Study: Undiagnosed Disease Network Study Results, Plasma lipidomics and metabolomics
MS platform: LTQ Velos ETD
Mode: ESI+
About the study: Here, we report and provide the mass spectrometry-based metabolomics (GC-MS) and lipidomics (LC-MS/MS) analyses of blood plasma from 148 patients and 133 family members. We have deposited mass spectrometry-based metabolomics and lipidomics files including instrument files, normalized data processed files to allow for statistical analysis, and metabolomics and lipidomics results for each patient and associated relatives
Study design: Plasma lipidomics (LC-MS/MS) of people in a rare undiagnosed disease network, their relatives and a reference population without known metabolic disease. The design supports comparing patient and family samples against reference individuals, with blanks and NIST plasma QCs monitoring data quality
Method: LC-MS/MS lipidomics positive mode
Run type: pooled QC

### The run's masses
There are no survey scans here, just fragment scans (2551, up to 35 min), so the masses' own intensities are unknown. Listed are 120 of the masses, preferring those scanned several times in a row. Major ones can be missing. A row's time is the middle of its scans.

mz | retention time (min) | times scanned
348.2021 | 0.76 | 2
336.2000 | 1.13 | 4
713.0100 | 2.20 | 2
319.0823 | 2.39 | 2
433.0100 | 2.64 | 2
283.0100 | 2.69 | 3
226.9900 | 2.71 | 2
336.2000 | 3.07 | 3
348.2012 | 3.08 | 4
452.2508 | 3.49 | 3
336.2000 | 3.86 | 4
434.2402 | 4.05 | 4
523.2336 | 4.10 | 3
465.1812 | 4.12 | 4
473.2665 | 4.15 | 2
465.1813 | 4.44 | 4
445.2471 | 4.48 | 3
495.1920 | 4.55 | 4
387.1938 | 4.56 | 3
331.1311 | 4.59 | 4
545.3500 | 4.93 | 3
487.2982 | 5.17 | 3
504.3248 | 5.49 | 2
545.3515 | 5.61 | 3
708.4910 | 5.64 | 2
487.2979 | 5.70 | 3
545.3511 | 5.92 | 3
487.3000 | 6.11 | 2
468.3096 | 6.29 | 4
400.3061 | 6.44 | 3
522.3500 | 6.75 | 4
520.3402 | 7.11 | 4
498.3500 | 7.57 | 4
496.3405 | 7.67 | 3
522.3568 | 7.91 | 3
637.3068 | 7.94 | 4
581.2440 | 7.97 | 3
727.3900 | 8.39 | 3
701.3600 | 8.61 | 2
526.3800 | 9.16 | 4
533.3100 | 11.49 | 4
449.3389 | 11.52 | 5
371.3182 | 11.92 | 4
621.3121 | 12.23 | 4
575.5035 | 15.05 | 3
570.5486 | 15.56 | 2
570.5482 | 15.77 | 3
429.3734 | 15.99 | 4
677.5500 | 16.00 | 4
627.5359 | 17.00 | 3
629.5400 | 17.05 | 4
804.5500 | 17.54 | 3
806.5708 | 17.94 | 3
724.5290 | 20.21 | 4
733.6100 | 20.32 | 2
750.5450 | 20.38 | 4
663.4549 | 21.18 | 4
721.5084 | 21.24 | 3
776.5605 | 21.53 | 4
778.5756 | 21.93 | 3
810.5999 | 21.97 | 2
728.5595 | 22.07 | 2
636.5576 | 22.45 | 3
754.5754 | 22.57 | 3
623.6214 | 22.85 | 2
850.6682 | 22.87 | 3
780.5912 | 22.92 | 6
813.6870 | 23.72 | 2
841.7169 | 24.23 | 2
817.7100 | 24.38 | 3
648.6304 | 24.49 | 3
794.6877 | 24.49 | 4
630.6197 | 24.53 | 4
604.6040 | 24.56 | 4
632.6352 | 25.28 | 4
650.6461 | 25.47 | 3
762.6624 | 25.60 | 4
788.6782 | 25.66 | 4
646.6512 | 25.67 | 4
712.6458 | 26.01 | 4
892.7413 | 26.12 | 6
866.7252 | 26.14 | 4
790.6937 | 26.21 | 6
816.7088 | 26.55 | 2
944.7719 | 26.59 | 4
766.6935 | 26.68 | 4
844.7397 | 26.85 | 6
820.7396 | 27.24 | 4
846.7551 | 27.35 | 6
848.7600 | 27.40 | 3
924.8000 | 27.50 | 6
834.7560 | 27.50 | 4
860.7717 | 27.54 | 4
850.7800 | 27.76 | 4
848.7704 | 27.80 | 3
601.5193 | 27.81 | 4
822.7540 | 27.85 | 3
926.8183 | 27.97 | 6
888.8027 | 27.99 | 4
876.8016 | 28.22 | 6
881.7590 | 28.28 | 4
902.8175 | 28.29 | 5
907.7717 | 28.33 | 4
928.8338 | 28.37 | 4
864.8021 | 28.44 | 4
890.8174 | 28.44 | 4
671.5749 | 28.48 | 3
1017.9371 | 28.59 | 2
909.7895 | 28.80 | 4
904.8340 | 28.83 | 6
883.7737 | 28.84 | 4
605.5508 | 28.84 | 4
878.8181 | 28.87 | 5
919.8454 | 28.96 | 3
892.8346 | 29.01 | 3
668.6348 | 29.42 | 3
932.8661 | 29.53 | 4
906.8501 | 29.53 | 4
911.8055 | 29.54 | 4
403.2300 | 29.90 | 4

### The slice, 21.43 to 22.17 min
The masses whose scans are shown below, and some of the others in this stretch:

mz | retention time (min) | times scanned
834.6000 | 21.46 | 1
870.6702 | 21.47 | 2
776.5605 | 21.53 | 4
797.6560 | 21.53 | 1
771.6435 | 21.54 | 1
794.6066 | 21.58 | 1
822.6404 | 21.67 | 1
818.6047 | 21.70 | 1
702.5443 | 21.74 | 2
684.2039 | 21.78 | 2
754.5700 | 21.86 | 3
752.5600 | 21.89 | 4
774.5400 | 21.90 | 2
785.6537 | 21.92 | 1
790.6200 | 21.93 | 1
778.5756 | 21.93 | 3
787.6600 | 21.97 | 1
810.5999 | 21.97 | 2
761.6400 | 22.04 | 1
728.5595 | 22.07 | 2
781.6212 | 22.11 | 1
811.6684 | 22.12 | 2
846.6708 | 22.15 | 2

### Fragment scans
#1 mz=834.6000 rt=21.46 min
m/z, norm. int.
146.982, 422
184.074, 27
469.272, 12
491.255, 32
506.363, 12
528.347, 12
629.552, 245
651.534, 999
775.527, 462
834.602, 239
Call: Best ion formula, uncertain: C46H86NNaO8P+. Class: Glycerophospholipids.
Assigned peaks: 146.982 C2H5NaO4P+ | 775.527 C43H77NaO8P+ (C3H9N lost) | 834.602 C46H86NNaO8P+ (precursor)

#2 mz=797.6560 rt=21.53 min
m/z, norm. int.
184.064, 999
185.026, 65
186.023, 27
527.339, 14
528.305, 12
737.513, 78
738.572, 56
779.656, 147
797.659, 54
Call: Likely the lipid SM 41:3;O2 (C46H89N2O6P, [M+H]+). A better scan would help confirm this.
Assigned peaks: 184.064 C11H8N2O+• | 797.659 C46H90N2O6P+ (precursor)

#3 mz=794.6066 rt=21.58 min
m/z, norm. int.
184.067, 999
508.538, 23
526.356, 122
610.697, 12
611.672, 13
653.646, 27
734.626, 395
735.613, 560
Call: Best ion formula, uncertain: C46H85NO7P+. Some main peaks are unassigned, so the spectrum may be mixed.

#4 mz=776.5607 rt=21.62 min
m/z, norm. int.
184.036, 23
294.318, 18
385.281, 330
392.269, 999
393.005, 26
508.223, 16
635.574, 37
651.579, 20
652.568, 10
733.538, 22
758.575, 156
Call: Best ion formula, uncertain: C45H79NO7P+. A better scan would help confirm this.

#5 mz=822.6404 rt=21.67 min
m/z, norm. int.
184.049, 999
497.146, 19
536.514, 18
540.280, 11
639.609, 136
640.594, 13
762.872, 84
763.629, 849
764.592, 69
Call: Best ion formula, uncertain: C48H89NO7P+. A better scan would help confirm this.

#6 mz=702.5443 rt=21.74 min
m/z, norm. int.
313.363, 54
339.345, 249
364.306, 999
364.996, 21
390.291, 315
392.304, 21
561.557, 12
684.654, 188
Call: The ion is C39H77NO7P+. A better scan would help confirm this.

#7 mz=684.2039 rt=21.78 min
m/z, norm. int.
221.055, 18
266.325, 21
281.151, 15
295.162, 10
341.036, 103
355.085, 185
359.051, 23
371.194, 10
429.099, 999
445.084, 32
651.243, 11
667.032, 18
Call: Reads as siloxane background ion. A better scan would help confirm this.

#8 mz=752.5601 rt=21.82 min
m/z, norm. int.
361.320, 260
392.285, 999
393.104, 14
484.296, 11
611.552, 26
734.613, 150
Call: Best ion formula, uncertain: C43H79NO7P+. A better scan would help confirm this.

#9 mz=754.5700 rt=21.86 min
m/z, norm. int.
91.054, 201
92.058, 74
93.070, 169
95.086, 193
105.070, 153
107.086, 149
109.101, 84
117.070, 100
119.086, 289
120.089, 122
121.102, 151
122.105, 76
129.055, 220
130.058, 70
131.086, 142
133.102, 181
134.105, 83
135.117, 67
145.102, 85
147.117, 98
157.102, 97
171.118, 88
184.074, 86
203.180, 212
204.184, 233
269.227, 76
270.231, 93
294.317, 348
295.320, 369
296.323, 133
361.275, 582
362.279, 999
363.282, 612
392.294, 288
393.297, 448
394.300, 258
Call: Fragments with one fitting formula: 171.118 C13H15+, 157.102 C12H13+, 147.117 C11H15+, 145.102 C11H13+, 135.117 C10H15+, 133.102 C10H13+, 131.086 C10H11+, 129.055 C6H9O3+, 121.102 C9H13+, 119.086 C9H11+, 117.070 C9H9+, 109.101 C8H13+, 107.086 C8H11+, 105.070 C8H9+, 95.086 C7H11+, 93.070 C7H9+, 91.054 C7H7+.

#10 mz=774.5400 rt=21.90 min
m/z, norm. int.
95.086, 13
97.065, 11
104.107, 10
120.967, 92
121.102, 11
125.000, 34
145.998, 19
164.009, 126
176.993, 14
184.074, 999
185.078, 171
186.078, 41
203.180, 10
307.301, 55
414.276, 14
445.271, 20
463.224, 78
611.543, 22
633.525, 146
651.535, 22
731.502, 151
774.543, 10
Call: Best ion formula, uncertain: C43H78NNaO7P+. Class: Glycerophospholipids. A better scan would help confirm this.
Assigned peaks: 164.009 C2H8NNaO4P+ | 307.301 C21H39O+ | 463.224 C23H37NaO6P+ | 731.502 C41H73NaO7P+ (C2H5N lost) | 774.543 C43H78NNaO7P+ (precursor)

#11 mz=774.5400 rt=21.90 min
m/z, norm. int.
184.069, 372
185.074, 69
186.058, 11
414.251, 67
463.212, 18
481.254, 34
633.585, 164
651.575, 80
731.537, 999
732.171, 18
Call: A weak lead: PE O-38:5, C43H78NO7P, [M+Na]+. A better scan would help confirm this.
Assigned peaks: 633.585 C41H77O4+ (C2HNNaO3P lost) | 731.537 C42H77NaO6P+ (HNCO lost)

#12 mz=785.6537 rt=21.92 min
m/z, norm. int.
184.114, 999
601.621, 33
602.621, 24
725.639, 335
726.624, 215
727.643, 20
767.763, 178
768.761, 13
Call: Best ion formula, uncertain: C45H90N2O6P+. Some main peaks are unassigned, so the spectrum may be mixed.

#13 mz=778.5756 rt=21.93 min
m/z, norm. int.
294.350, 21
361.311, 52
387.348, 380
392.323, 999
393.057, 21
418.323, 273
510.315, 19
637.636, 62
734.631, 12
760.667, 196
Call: Best ion formula, uncertain: C45H81NO7P+. A better scan would help confirm this.

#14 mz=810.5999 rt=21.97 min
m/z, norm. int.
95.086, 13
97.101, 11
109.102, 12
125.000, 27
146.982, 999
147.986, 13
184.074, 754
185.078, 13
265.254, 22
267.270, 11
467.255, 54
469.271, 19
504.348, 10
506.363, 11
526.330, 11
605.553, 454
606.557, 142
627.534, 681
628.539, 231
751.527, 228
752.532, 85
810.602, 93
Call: The ion is C44H86NNaO8P+. A better scan would help confirm this.
Assigned peaks: 146.982 C2H5NaO4P+ | 467.255 C23H41NaO6P+ | 605.553 C39H73O4+ | 751.527 C41H77NaO8P+ (C3H9N lost) | 810.602 C44H86NNaO8P+ (precursor)

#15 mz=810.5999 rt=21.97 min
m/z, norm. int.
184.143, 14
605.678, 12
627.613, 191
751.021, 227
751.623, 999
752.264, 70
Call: Best ion formula, uncertain: C44H86NNaO8P+. A better scan would help confirm this.

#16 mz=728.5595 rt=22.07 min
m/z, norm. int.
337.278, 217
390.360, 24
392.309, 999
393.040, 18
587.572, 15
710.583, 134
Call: Best ion formula, uncertain: C41H79NO7P+. Class: Glycerophospholipids. A better scan would help confirm this.
Assigned peaks: 337.278 C24H35N+•

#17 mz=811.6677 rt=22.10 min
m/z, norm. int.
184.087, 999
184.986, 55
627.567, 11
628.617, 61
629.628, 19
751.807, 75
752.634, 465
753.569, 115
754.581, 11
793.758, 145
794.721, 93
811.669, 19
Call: Best ion formula, uncertain: C47H92N2O6P+. A better scan would help confirm this.

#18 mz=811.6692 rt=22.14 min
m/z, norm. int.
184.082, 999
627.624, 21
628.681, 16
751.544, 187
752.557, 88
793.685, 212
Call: Best ion formula, uncertain: C47H92N2O6P+.

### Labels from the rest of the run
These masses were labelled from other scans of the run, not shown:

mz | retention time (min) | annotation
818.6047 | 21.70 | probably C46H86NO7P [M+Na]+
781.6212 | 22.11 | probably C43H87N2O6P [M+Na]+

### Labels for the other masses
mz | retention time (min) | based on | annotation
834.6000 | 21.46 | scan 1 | tentatively C46H86NNaO8P+
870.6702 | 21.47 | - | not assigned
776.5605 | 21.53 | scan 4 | tentatively C45H79NO7P+
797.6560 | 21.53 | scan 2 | likely SM 41:3;O2, C46H89N2O6P [M+H]+
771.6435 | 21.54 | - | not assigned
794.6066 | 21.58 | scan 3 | tentatively C46H85NO7P+ (the spectrum may be mixed)
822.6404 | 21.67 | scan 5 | tentatively C48H89NO7P+
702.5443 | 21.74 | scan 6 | probably C39H77NO7P+
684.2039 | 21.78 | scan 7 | probably a siloxane background ion
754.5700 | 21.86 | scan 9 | not assigned
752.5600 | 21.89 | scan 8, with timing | probably [M+H]+ of the molecule that gives 774.5400 (tentatively PE O-38:5)
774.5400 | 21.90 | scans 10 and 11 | tentatively PE O-38:5, C43H78NO7P [M+Na]+
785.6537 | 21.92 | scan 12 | tentatively C45H90N2O6P+ (the spectrum may be mixed)
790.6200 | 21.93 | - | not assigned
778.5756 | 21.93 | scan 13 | tentatively C45H81NO7P+
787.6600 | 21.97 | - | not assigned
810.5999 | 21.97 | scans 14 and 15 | probably C44H86NNaO8P+
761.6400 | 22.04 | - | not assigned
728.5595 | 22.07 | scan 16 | tentatively C41H79NO7P+
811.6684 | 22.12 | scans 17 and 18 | tentatively C47H92N2O6P+
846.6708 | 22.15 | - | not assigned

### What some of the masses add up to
- At 21.90 min, 2 masses probably come from one molecule, tentatively PE O-38:5 (C43H78NO7P): 774.5400 [M+Na]+ and 752.5600 [M+H]+.